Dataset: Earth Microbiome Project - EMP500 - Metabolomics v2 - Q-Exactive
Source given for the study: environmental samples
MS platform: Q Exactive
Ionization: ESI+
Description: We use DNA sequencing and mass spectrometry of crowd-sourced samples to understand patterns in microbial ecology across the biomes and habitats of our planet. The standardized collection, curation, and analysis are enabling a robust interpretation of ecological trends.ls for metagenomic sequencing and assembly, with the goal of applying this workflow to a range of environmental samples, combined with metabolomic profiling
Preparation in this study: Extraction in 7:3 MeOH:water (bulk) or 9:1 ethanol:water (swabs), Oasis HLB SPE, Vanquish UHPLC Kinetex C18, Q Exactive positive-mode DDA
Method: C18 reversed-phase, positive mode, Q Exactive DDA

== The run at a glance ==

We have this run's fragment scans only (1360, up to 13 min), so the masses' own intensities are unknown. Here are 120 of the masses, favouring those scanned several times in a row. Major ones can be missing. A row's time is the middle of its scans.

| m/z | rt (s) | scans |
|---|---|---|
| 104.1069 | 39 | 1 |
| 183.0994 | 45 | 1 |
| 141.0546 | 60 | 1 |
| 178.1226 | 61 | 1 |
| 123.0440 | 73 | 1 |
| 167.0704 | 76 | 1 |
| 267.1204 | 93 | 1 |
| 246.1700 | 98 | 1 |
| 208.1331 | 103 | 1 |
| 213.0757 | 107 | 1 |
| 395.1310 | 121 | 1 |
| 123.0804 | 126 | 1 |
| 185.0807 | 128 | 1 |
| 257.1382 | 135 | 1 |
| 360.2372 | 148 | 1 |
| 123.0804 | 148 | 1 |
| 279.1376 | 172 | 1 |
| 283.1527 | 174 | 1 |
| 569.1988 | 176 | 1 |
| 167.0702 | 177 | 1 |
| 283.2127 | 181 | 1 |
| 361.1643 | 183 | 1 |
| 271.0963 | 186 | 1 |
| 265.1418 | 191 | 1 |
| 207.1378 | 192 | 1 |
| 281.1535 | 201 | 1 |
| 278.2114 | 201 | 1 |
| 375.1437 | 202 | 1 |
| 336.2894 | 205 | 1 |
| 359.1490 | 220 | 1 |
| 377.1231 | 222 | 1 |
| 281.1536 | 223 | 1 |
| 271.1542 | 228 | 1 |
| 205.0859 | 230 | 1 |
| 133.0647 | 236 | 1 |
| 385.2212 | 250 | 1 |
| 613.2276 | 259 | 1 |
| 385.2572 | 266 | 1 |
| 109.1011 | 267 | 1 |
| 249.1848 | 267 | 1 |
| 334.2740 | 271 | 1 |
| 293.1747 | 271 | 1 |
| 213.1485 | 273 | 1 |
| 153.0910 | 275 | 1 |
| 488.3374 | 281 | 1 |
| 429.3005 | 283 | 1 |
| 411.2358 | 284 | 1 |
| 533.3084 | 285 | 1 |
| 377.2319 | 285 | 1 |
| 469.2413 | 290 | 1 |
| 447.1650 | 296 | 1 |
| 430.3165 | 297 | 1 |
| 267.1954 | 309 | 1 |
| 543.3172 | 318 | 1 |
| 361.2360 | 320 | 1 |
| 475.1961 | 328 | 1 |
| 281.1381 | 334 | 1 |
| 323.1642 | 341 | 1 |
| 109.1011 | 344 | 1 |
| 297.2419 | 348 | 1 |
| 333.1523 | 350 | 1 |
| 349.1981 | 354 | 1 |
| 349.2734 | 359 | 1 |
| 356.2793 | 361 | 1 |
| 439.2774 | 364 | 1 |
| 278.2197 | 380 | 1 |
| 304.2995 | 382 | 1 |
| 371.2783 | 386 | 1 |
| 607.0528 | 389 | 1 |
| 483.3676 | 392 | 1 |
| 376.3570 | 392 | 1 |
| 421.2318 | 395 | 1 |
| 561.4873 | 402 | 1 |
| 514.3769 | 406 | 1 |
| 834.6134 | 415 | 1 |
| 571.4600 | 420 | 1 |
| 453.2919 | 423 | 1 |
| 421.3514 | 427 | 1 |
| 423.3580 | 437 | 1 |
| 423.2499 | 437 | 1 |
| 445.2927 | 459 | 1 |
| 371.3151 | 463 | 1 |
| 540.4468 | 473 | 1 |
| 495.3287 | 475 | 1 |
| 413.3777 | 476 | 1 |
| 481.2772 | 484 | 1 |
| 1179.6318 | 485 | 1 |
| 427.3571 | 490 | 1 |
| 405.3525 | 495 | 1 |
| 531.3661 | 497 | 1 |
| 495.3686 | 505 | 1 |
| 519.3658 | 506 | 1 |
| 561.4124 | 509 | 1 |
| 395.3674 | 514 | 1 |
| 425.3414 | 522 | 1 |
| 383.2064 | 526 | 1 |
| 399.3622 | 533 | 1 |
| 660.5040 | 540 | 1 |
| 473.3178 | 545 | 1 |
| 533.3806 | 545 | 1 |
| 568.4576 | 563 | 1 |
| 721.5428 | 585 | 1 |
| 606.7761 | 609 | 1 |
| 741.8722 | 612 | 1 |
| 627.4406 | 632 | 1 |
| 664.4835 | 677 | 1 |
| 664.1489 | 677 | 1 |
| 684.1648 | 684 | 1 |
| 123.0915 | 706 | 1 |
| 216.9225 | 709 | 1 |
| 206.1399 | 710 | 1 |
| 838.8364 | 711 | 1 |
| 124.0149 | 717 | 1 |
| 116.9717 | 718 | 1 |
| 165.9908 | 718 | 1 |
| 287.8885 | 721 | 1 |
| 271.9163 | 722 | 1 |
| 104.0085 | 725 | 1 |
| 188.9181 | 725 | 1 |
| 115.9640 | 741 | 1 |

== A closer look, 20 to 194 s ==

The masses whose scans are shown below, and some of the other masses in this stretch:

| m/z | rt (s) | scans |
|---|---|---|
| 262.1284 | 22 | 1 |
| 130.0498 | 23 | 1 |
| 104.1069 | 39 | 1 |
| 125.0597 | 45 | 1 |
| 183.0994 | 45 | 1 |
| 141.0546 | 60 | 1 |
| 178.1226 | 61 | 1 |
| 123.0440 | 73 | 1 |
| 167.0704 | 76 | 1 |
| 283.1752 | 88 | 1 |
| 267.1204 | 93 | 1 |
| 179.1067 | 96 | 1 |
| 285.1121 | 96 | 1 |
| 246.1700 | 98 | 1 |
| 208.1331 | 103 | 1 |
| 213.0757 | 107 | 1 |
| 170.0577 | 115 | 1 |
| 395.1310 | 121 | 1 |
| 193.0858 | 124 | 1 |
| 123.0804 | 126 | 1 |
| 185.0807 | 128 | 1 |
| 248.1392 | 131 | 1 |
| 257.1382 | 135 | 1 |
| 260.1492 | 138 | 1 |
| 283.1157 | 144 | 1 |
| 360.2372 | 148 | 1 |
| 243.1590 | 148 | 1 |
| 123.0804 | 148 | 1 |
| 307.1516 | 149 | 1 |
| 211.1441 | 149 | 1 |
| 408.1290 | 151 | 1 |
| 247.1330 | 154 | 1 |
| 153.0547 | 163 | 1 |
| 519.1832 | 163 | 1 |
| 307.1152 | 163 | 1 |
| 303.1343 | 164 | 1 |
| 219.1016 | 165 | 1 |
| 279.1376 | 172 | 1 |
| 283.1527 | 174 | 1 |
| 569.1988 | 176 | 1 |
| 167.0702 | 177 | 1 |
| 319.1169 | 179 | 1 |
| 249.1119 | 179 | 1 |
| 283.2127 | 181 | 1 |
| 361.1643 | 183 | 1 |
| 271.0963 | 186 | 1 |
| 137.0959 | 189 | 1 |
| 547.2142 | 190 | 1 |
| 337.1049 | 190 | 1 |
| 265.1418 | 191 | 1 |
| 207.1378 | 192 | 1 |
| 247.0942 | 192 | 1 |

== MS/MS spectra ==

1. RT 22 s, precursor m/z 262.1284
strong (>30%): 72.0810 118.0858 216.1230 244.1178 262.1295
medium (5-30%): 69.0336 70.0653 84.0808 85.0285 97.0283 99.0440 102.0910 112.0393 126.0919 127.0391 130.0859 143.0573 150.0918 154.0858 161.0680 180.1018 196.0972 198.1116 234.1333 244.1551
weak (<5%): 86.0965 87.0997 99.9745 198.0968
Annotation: Ion formula C11H20NO6+; adduct and structure open. Class: Carboxylic acids and derivatives.
Chance of each structure for C11H21NO7 [M+H-H2O]+:
N-(1-Deoxy-1-fructosyl)valine, CC(C)C(NCC1(O)OC(CO)C(O)C1O)C(=O)O, p=0.15
CC(C)C(NCC(=O)C(O)C(O)C(O)CO)C(=O)O, p=0.10
N-(1-deoxy-fructopyranos-1-yl)-valine betaine, CC(C)C(NCC1(O)OCC(O)C(O)C1O)C(=O)O, p=0.04
something else, p=0.71

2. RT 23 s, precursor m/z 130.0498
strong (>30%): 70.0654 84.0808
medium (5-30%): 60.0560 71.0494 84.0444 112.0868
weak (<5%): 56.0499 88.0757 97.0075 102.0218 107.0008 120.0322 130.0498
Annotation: Ion formula C5H8NO3+; adduct and structure open. Class: Carboxylic acids and derivatives.
Chance of each structure:
Pyroglutamic acid, O=C1CCC(C(=O)O)N1 as [M+H]+, p=0.40
glutamic acid, NC(CCC(=O)O)C(=O)O as [M+H-H2O]+, p=0.13
4-Oxoproline, O=C1CNC(C(=O)O)C1 as [M+H]+, p=0.05
something else, p=0.42

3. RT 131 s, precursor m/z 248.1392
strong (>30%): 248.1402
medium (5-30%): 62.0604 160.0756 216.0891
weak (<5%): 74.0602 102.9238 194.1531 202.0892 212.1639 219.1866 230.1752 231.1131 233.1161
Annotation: Ion formula C13H18N3O2+; adduct and structure open.

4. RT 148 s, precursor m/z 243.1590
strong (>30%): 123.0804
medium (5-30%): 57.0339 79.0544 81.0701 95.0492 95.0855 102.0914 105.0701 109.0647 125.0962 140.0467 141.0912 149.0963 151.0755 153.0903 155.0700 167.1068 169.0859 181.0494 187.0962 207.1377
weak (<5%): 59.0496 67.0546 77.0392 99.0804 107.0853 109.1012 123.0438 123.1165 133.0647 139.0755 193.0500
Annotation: Ion C13H23O4+, likely [M+H]+ of C13H22O4; structure open.

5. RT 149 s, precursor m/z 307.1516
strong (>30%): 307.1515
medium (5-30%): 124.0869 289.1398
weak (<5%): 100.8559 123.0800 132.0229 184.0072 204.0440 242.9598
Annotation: Best ion formula, uncertain: C15H24NaO5+. This scan alone may not settle the call.

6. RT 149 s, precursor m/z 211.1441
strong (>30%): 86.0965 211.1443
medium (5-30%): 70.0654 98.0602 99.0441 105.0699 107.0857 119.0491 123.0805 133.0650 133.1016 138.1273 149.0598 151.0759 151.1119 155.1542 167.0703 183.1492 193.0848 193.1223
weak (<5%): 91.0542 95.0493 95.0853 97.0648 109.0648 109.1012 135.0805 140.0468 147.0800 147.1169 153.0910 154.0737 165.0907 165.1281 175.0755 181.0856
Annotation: Losses from the precursor: CO to 183.1492. Assigned ions: 183.1492 C10H19N2O+, 86.0965 C5H12N+, 70.0654 C4H8N+. Likely Cyclo(proline-leucine), CC(C)CC1NC(=O)C2CCCN2C1=O or a close isomer (C11H18N2O2, [M+H]+). Class: Carboxylic acids and derivatives.

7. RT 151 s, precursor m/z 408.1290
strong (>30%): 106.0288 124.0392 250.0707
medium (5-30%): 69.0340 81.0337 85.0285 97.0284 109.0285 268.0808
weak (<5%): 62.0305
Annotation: Assigned product ions: 124.0392 C6H6NO2+, 106.0288 C6H4NO+. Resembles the [M+H]+ spectrum of Poliothrysoside (O=C(OCC1OC(Oc2ccc(O)cc2CO)C(O)C(O)C1O)c1ccccc1, m/z 407.1337); the precursor differs by +N -CH. 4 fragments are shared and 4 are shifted. Likely C19H21NO9, observed as [M+H]+. Treat the relationship as a lead only.

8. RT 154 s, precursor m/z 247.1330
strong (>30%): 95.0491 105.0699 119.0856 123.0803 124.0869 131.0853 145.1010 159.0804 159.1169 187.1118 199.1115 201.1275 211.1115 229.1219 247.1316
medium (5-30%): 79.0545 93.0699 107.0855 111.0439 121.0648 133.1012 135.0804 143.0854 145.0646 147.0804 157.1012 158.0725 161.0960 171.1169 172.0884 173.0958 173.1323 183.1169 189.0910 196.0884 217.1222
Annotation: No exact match. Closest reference: Dihydroartemisinin, CC1CCC2C(C)C(O)OC3OC4(C)CCC1C32OO4 ([M+H-2H2O]+ 249.1485), shifted by -2.0157 (-H2). (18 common, 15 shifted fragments) Ion formula C15H19O3+. The link is tentative.

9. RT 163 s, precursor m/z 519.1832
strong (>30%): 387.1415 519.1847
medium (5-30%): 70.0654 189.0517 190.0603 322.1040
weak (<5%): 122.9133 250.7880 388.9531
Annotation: Losses from the precursor: C5H8O4 to 387.1415. Best ion formula, uncertain: C24H32NaO11+.

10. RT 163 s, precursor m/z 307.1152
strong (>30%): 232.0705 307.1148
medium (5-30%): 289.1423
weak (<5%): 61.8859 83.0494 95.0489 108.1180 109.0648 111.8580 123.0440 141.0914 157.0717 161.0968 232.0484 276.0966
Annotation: Ion C14H20NaO6+, likely [M+Na]+ of C14H20O6; structure open.
Chance of each structure for C14H20O6 [M+Na]+:
COc1cc(C=CCO)cc(OC)c1OC(CO)CO, p=0.48
something else, p=0.52

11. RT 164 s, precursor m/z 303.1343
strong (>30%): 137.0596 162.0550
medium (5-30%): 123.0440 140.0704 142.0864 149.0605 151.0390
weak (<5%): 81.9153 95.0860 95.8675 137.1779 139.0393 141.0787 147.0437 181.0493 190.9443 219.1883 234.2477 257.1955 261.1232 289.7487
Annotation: Fragment formulas: 162.0550 C9H8NO2+, 137.0596 C8H9O2+. Ion C16H19N2O4+, likely [M+H]+ of C16H18N2O4; structure open.

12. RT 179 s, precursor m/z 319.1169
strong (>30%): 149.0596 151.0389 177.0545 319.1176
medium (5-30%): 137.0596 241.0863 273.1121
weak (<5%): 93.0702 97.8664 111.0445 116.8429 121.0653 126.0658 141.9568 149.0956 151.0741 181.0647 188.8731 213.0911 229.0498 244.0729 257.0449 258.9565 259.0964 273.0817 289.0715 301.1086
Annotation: Ion C17H19O6+, likely [M+H]+ of C17H18O6; structure open.
Chance of each structure for C17H18O6 [M+H]+:
COc1cc(C(=O)C(CO)c2ccc(O)c(OC)c2)ccc1O, p=0.41
Erone, COc1cc(C(=O)C(CO)Oc2ccccc2OC)ccc1O, p=0.18
COc1ccc(C(=O)C(O)Cc2ccc(O)c(OC)c2)c(O)c1, p=0.07
COc1ccc(O)c(C(=O)C(CO)c2ccc(OC)c(O)c2)c1, p=0.04
something else, p=0.30

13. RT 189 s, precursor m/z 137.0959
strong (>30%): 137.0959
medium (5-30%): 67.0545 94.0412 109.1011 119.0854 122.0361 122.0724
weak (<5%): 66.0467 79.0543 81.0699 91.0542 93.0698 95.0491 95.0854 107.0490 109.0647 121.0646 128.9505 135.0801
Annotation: Losses from the precursor: H2O to 119.0854, CO to 109.1011, C2H2O to 95.0854, C2H6O to 91.0542. Ion C9H13O+, likely [M+H]+ of C9H12O; structure open.
Chance of each structure for C9H12O [M+H]+:
Mesitol, Cc1cc(C)c(O)c(C)c1, p=0.23
2,4,4-trimethylcyclohexa-2,5-dien-1-one, CC1=CC(C)(C)C=CC1=O, p=0.20
2,3,6-Trimethylphenol, Cc1ccc(C)c(O)c1C, p=0.06
3,4,5-trimethylphenol, Cc1cc(O)cc(C)c1C, p=0.05
2,3,5-trimethylphenol, Cc1cc(C)c(C)c(O)c1, p=0.04
something else, p=0.42

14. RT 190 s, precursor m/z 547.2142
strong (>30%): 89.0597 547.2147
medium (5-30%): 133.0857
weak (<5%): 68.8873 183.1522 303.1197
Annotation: Ion C26H36NaO11+, likely [M+Na]+ of C26H36O11; structure open.

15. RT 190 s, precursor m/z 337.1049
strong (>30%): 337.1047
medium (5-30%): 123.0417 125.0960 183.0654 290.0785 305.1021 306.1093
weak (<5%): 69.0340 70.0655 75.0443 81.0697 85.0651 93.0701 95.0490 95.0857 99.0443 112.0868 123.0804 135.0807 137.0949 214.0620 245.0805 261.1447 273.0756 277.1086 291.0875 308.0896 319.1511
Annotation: Low-mass fragments fit 125.0960 C8H13O+, 112.0868 C5H10N3+, 99.0443 C5H7O2+, 95.0490 C6H7O+, 70.0655 C4H8N+. Possible markers: 70.0655 (proline immonium). No confident formula. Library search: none.

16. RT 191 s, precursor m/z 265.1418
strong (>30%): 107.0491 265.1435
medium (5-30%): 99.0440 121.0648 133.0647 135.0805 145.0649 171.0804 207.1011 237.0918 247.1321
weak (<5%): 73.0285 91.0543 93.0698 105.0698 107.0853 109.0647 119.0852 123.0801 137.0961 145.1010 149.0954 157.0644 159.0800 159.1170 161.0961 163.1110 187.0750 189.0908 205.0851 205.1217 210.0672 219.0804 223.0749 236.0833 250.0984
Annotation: Losses from the precursor: H2O to 247.1321. Best ion formula, uncertain: C15H21O4+.

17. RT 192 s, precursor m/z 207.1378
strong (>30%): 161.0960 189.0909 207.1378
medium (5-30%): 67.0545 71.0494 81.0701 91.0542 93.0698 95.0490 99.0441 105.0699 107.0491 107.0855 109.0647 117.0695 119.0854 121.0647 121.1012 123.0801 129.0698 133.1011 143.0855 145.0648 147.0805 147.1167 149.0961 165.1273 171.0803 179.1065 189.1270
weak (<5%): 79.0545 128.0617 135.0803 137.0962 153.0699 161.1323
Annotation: Losses from the precursor: H2O to 189.1270, C2H2O to 165.1273, C2H6O to 161.0960, C2H4O2 to 147.1167. Ion formula C13H19O2+; adduct and structure open.

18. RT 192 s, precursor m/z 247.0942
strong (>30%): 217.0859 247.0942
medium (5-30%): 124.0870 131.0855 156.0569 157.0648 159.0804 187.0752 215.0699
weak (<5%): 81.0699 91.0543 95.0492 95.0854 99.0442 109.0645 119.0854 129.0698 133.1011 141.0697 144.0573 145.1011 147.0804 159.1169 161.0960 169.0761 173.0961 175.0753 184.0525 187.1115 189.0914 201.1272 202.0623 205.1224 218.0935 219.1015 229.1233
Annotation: Ion C12H16NaO4+, likely [M+Na]+ of C12H16O4; structure open. Another ion of the same compound would help confirm this.

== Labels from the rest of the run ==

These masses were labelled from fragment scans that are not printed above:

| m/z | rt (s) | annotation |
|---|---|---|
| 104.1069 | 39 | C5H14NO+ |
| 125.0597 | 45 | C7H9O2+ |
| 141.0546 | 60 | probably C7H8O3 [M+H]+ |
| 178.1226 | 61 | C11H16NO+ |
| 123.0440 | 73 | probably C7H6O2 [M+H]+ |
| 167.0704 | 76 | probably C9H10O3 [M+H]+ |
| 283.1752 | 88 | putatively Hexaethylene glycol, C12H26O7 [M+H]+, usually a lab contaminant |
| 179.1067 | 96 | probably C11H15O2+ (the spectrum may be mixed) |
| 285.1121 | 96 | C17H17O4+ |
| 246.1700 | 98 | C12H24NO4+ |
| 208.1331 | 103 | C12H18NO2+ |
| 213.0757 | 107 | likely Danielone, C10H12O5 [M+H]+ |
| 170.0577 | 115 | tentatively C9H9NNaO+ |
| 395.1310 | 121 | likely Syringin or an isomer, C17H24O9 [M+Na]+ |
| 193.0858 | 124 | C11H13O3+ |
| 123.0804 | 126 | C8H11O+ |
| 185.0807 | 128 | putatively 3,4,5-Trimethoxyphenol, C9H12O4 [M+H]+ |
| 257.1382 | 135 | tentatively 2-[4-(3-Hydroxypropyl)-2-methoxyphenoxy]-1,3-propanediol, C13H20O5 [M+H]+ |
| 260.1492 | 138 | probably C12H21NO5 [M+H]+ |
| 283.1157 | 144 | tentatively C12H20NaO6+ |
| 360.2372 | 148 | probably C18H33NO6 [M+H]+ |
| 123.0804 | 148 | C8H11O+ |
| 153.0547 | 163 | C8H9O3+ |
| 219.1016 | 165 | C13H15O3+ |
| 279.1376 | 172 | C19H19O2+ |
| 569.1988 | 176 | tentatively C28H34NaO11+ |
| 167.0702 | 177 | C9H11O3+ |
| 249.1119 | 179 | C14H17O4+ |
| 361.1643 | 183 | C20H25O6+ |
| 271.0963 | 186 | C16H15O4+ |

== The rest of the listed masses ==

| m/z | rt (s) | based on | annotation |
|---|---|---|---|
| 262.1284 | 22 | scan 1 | C11H20NO6+ |
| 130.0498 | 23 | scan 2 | C5H8NO3+ |
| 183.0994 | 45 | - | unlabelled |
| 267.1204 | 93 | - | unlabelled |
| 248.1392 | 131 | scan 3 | C13H18N3O2+ |
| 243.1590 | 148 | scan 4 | probably C13H22O4 [M+H]+ |
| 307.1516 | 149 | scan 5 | tentatively C15H24NaO5+ |
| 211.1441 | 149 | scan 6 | likely Cyclo(proline-leucine) or an isomer, C11H18N2O2 [M+H]+ |
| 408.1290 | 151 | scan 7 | probably C19H21NO9 [M+H]+ |
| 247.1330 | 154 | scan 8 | C15H19O3+ |
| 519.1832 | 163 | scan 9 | tentatively C24H32NaO11+ |
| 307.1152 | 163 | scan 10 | probably C14H20O6 [M+Na]+ |
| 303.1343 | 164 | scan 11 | probably C16H18N2O4 [M+H]+ |
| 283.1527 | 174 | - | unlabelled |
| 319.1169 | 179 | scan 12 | probably C17H18O6 [M+H]+ |
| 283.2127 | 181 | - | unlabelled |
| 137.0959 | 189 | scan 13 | probably C9H12O [M+H]+ |
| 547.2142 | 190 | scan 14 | probably C26H36O11 [M+Na]+ |
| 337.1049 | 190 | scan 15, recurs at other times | unlabelled (perhaps background, or a peak's tail) |
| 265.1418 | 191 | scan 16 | tentatively C15H21O4+ |
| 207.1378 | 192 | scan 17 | C13H19O2+ |
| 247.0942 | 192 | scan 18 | probably C12H16O4 [M+Na]+ |